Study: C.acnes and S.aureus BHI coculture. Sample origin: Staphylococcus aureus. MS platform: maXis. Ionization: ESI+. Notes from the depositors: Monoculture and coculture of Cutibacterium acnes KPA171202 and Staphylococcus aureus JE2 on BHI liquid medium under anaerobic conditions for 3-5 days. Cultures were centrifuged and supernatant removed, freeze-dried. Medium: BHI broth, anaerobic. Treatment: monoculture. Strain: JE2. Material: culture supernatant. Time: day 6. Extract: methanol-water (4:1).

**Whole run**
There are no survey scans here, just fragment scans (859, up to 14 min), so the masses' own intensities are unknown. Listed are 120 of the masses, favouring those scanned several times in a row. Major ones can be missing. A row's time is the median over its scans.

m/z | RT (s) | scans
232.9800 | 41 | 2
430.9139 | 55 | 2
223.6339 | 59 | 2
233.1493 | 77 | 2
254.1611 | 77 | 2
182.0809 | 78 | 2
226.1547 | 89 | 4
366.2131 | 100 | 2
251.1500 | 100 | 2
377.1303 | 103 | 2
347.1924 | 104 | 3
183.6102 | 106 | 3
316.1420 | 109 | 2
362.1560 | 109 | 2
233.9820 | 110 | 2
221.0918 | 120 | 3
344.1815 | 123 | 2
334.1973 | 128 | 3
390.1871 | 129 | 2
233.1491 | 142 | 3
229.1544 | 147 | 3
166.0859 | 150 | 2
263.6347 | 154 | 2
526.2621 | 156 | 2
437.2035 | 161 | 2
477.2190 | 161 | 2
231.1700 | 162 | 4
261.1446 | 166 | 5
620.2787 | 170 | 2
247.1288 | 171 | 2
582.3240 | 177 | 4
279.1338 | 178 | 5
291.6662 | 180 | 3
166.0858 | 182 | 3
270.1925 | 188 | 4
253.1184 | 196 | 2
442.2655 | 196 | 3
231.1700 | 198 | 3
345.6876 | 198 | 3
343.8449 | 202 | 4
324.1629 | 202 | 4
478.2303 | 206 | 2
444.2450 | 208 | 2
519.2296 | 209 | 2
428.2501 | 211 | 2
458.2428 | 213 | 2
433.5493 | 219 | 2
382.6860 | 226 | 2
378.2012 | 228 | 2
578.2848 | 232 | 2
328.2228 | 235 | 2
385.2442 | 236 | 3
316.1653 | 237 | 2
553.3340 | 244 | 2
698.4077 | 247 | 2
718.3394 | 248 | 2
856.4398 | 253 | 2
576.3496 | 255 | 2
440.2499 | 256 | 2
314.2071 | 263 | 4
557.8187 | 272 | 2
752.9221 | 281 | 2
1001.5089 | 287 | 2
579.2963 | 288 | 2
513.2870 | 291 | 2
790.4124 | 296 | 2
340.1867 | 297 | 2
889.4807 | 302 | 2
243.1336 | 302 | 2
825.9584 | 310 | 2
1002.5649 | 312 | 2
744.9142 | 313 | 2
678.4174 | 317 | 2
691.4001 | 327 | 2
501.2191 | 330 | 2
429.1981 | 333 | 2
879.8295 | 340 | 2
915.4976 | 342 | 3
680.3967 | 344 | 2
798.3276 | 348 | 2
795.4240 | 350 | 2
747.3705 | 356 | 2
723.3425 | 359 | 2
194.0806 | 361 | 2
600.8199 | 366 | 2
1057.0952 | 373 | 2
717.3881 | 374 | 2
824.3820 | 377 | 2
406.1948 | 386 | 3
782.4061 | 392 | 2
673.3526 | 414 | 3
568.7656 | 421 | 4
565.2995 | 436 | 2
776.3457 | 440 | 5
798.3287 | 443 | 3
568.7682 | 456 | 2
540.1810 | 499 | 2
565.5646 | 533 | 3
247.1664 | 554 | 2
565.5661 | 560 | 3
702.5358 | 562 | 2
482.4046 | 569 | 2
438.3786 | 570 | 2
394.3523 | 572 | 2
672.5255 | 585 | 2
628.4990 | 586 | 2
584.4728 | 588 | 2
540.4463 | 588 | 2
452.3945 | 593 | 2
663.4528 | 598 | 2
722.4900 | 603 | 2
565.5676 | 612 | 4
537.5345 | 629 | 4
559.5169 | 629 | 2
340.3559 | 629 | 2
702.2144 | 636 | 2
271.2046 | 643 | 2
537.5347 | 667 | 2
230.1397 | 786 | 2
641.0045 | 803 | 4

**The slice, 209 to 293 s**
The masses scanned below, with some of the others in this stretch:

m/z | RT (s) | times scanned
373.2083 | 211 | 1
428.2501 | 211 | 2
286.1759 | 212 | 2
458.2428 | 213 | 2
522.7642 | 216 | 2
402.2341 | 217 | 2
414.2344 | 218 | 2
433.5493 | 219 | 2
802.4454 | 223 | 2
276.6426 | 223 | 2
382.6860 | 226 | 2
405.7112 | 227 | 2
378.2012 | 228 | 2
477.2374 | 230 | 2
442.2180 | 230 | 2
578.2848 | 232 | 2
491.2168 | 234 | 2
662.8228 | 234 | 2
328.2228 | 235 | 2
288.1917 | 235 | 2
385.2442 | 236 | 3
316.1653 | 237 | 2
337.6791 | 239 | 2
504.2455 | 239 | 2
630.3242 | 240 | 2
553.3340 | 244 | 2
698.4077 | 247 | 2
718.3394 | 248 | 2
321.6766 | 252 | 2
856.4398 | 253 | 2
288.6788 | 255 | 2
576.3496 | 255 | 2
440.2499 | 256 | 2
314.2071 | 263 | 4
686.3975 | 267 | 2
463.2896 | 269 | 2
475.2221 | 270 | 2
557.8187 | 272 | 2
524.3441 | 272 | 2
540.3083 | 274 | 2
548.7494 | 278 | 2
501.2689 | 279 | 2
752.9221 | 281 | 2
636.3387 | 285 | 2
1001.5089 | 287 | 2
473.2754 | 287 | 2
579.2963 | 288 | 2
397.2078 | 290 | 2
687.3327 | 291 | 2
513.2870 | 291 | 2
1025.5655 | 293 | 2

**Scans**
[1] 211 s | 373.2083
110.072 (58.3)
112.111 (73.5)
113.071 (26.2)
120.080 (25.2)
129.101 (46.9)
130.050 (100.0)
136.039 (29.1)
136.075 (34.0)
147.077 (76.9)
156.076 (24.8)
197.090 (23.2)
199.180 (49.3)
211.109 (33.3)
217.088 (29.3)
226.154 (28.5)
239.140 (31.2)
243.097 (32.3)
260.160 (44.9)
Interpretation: Small ions: 136.075 C8H10NO+, 130.050 C5H8NO3+, 129.101 C6H13N2O+, 113.071 C5H9N2O+, 112.111 C7H14N+. Commonly read as 136.075 (tyrosine immonium), though other structures fit. Formula: undetermined. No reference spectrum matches.

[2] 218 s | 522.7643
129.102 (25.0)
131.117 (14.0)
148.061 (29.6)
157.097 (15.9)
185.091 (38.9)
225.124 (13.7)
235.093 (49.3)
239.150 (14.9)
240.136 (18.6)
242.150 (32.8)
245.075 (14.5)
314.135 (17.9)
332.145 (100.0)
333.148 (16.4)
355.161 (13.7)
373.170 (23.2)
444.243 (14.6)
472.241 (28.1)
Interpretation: Small ions: 157.097 C7H13N2O2+, 129.102 C6H13N2O+. Formula: undetermined. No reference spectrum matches.

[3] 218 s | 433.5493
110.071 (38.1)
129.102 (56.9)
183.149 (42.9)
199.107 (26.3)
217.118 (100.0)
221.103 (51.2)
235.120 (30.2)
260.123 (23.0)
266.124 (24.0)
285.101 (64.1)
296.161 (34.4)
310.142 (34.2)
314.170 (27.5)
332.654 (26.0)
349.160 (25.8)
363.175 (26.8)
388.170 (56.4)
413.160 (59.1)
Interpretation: Small ions: 129.102 C6H13N2O+. Formula: undetermined. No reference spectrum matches.

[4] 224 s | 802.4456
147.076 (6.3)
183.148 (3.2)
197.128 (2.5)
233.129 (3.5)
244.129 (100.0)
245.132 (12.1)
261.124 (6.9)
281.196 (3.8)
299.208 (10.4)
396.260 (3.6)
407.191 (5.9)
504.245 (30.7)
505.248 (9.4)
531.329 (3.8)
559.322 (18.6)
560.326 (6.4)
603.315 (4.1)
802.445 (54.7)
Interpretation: [M+H]+ of C38H59N9O10; a weak lead is CC(NC(=O)C(N)CCCCN)C(=O)NC(C(=O)N1CCCC1C(=O)NC(Cc1ccc(O)cc1)C(=O)N1CCCC1C(=O)NC(CCC(N)=O)C(=O)O)C(C)C or something close to it. Likely class: Carboxylic acids and derivatives.

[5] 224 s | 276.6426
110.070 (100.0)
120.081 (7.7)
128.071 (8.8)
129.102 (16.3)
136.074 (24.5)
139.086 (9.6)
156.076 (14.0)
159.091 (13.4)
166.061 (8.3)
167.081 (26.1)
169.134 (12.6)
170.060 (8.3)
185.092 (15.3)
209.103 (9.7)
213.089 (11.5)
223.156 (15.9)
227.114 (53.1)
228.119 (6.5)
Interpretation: Formula: undetermined. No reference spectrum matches.

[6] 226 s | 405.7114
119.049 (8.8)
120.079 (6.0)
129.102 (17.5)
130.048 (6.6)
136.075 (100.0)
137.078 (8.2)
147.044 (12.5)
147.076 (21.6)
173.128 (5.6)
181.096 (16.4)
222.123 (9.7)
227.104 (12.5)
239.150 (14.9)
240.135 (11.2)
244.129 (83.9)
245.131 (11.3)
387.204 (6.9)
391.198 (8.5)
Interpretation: Small ions: 147.076 C5H11N2O3+, 136.075 C8H10NO+, 129.102 C6H13N2O+. Commonly read as 136.075 (tyrosine immonium), though other structures fit. Formula: undetermined. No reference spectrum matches.

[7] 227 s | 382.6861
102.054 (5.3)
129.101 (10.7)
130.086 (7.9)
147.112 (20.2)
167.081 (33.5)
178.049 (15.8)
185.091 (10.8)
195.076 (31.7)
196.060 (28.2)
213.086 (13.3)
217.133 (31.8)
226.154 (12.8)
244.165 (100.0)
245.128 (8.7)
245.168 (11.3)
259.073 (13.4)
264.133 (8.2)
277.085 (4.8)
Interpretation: Small ions: 167.081 C8H11N2O2+, 147.112 C6H15N2O2+, 130.086 C6H12NO2+, 102.054 C4H8NO2+. Formula: undetermined. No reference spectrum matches.

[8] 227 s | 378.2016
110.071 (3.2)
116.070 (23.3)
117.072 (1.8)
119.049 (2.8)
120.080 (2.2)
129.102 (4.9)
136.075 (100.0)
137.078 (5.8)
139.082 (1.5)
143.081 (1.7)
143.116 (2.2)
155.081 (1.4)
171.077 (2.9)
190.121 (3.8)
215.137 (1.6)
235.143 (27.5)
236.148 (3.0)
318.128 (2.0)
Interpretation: [M+H]+ of C19H27N3O5; probably Tyr-Val-Pro, CC(C)C(NC(=O)C(N)Cc1ccc(O)cc1)C(=O)N1CCCC1C(=O)O or a near isomer.

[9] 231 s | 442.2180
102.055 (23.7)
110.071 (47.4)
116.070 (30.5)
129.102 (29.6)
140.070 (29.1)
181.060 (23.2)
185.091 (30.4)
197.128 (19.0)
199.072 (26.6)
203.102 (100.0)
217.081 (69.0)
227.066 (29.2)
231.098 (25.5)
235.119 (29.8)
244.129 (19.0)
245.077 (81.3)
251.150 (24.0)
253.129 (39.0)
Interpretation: Small ions: 140.070 C7H10NO2+, 129.102 C6H13N2O+, 116.070 C5H10NO2+, 110.071 C5H8N3+, 102.055 C4H8NO2+. Commonly read as 110.071 (histidine immonium), though other structures fit. Formula candidates: C20H32N3O8+ 0.43. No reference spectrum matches.

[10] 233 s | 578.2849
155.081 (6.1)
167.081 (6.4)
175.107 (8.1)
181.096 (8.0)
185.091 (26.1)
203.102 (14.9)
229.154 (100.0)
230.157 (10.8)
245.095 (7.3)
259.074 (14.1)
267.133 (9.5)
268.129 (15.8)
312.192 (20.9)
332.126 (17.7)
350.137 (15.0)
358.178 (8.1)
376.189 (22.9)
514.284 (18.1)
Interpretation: C24H44N5O9S+; most likely C24H43N5O9S as [M+H]+. No structure assigned.

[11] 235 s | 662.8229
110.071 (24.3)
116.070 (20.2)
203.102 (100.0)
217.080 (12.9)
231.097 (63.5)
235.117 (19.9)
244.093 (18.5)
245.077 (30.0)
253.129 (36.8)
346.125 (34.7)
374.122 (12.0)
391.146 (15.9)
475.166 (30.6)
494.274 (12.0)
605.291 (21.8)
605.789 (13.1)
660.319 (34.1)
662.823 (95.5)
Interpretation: Small ions: 116.070 C5H10NO2+, 110.071 C5H8N3+. Commonly read as 110.071 (histidine immonium), though other structures fit. Formula: undetermined. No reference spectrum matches.

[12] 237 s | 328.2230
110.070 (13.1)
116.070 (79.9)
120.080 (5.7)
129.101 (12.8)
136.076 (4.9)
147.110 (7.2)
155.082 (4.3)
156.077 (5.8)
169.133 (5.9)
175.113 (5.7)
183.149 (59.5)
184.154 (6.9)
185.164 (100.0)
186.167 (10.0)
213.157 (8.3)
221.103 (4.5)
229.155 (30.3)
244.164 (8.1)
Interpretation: C16H30N3O4+; most likely C16H29N3O4 as [M+H]+. No structure assigned.
Chance of each structure for C16H29N3O4 [M+H]+:
Val-Leu-Pro, CC(C)CC(NC(=O)C(N)C(C)C)C(=O)N1CCCC1C(=O)O (0.11)
Val-Ile-Pro, CCC(C)C(NC(=O)C(N)C(C)C)C(=O)N1CCCC1C(=O)O (0.10)
Ile-Val-Pro, CCC(C)C(N)C(=O)NC(C(=O)N1CCCC1C(=O)O)C(C)C (0.05)
not listed (0.74)

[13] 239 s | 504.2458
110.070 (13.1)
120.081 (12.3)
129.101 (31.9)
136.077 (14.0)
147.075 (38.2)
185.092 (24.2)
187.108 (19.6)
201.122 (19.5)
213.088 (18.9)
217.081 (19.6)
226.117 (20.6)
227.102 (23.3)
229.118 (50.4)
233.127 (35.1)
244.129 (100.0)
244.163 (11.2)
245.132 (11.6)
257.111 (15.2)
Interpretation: Ion formula probably C24H34N5O7+. This scan alone may not settle the call.

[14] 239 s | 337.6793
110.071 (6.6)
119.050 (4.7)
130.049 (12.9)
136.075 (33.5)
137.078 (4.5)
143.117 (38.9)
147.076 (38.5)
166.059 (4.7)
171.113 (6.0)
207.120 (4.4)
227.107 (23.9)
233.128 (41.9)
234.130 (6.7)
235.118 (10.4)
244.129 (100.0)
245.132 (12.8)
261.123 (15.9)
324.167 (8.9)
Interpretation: Small ions: 136.075 C8H10NO+, 130.049 C5H8NO3+, 110.071 C5H8N3+. Commonly read as 136.075 (tyrosine immonium), though other structures fit. Formula: undetermined. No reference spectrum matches.

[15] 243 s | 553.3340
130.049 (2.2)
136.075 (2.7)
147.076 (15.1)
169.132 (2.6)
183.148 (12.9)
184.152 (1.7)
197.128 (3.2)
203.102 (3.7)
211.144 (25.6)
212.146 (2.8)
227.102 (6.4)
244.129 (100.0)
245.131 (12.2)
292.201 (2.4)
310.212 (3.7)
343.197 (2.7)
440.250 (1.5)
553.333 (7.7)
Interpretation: [M+H]+ of C26H44N6O7; a weak lead is CC(C)CC(N)C(=O)N1CCCC1C(=O)NC(C(=O)N1CCCC1C(=O)NC(CCC(N)=O)C(=O)O)C(C)C or something close to it.

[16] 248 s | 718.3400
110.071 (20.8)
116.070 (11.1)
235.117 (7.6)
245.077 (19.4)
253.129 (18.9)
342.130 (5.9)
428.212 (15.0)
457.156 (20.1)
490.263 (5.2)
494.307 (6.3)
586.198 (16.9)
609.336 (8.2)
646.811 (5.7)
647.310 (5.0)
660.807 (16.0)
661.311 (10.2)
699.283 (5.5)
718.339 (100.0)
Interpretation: Small ions: 116.070 C5H10NO2+, 110.071 C5H8N3+. Commonly read as 110.071 (histidine immonium), though other structures fit. Formula: undetermined. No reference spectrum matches.

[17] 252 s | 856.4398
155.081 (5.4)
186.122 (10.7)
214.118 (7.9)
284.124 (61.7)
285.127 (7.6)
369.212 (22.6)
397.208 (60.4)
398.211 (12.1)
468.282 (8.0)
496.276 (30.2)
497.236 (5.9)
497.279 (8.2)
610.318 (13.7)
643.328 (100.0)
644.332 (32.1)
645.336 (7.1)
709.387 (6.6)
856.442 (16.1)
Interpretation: C37H62N9O14+; most likely C37H61N9O14 as [M+H]+. No structure assigned.
Chance of each structure for C37H61N9O14 [M+H]+:
CCC(C)C(NC(=O)C(CCC(=O)O)NC(=O)CNC(=O)C1CCCN1C(=O)C(NC(=O)C(N)CC(N)=O)C(C)C)C(=O)NC(C(=O)NC(CCC(=O)O)C(=O)O)C(C)C (in silico) (0.07)
CC(C)CC(NC(=O)C(CCC(=O)O)NC(=O)CNC(=O)C1CCCN1C(=O)C(NC(=O)C(N)CC(N)=O)C(C)C)C(=O)NC(C(=O)NC(CCC(=O)O)C(=O)O)C(C)C (in silico) (0.04)
not listed (0.89)

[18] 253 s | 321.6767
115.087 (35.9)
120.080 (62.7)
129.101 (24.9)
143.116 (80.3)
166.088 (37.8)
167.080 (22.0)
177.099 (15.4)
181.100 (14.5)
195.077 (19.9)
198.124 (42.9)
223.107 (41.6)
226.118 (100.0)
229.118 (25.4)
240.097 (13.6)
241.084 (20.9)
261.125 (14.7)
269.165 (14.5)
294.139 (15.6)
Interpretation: Small ions: 120.080 C8H10N+, 115.087 C5H11N2O+. Commonly read as 120.080 (phenylalanine immonium), though other structures fit. Formula: undetermined. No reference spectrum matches.

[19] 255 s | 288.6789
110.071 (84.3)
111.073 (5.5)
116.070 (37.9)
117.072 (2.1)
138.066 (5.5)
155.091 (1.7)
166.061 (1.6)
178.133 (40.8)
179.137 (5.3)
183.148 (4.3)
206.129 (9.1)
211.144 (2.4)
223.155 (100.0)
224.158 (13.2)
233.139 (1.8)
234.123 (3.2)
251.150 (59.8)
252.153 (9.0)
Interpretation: Formula: undetermined. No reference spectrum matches.

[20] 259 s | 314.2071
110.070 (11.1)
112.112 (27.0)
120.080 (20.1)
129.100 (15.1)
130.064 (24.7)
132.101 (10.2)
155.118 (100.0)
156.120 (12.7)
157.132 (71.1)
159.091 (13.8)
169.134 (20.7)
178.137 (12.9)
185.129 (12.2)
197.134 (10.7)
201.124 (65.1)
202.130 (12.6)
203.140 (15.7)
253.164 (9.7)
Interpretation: Composition C15H28N3O4+; not identified further. This scan alone may not settle the call.

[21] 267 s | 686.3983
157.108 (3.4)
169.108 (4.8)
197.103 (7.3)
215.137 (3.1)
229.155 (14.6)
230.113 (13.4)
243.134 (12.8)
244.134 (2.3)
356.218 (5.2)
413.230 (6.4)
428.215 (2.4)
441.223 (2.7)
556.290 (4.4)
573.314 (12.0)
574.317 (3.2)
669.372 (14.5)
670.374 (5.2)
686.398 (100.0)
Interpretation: Precursor loses NH3 to 669.372. [M+H]+ of C33H51N9O7; a weak lead is CCC(C)C(NC(=O)C1CCCN1C(=O)C(Cc1ccccc1)NC(=O)C1CCCN1C(=O)CNC(=O)C(N)CCCNC(=N)N)C(=O)O or something close to it. Likely class: Polypeptides.

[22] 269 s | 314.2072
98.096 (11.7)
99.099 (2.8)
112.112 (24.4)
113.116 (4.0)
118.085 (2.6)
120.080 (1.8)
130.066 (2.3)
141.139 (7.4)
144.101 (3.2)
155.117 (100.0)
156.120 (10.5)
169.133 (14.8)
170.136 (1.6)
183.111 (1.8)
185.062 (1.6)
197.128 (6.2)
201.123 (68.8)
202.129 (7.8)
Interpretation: C15H28N3O4+; most likely C15H27N3O4 as [M+H]+. No structure assigned.

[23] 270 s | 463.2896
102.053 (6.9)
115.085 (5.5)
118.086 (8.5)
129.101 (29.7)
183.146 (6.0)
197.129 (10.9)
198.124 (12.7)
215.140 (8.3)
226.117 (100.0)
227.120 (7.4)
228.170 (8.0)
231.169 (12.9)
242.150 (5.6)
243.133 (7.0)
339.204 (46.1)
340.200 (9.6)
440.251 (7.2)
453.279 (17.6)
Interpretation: Small ions: 118.086 C5H12NO2+, 115.085 C5H11N2O+. Formula: undetermined. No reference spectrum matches.

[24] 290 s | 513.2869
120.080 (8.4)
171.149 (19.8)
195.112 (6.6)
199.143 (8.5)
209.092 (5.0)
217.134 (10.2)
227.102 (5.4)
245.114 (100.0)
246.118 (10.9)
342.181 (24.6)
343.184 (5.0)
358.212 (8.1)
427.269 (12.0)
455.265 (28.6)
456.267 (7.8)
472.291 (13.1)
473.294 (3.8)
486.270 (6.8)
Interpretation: Small ions: 171.149 C9H19N2O+, 120.080 C8H10N+. Formula: undetermined. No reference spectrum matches.

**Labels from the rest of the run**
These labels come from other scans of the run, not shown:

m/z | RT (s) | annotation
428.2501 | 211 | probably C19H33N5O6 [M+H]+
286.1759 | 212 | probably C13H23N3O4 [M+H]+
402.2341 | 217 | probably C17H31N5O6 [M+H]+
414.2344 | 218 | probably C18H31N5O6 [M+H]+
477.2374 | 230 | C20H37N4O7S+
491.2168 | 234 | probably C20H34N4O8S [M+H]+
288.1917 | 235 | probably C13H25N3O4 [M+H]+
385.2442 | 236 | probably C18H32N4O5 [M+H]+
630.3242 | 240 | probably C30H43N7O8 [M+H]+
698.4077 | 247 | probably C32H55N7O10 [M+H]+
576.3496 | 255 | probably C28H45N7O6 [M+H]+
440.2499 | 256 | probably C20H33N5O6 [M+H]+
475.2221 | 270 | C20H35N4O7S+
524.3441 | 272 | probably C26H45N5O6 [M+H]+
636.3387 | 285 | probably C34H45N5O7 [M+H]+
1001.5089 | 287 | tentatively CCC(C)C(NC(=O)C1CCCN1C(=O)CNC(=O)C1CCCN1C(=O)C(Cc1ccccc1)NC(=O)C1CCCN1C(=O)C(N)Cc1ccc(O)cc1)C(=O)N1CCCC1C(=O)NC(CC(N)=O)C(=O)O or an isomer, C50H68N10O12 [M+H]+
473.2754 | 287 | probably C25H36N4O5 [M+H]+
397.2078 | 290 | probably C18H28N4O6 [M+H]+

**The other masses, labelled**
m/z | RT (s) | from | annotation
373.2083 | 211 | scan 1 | no label
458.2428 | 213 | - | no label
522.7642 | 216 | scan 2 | no label
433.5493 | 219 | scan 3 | no label
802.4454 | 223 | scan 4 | tentatively CC(NC(=O)C(N)CCCCN)C(=O)NC(C(=O)N1CCCC1C(=O)NC(Cc1ccc(O)cc1)C(=O)N1CCCC1C(=O)NC(CCC(N)=O)C(=O)O)C(C)C or an isomer, C38H59N9O10 [M+H]+
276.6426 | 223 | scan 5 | no label
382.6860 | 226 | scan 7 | no label
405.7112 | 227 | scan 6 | no label
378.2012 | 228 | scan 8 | likely Tyr-Val-Pro or an isomer, C19H27N3O5 [M+H]+
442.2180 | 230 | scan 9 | no label
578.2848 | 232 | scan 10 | probably C24H43N5O9S [M+H]+
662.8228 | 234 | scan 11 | no label
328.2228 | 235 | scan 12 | probably C16H29N3O4 [M+H]+
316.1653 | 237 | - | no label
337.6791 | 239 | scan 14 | no label
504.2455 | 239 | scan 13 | tentatively C24H34N5O7+
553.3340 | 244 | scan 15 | tentatively CC(C)CC(N)C(=O)N1CCCC1C(=O)NC(C(=O)N1CCCC1C(=O)NC(CCC(N)=O)C(=O)O)C(C)C or an isomer, C26H44N6O7 [M+H]+
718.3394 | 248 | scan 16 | no label
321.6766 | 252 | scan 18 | no label
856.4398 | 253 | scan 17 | probably C37H61N9O14 [M+H]+
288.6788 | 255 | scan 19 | no label
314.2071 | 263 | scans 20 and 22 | probably C15H27N3O4 [M+H]+
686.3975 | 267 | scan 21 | tentatively CCC(C)C(NC(=O)C1CCCN1C(=O)C(Cc1ccccc1)NC(=O)C1CCCN1C(=O)CNC(=O)C(N)CCCNC(=N)N)C(=O)O or an isomer, C33H51N9O7 [M+H]+
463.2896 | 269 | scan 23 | no label
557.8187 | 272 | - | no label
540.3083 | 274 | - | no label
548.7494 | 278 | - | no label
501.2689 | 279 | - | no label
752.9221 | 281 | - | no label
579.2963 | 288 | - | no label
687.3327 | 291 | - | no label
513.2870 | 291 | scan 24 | no label
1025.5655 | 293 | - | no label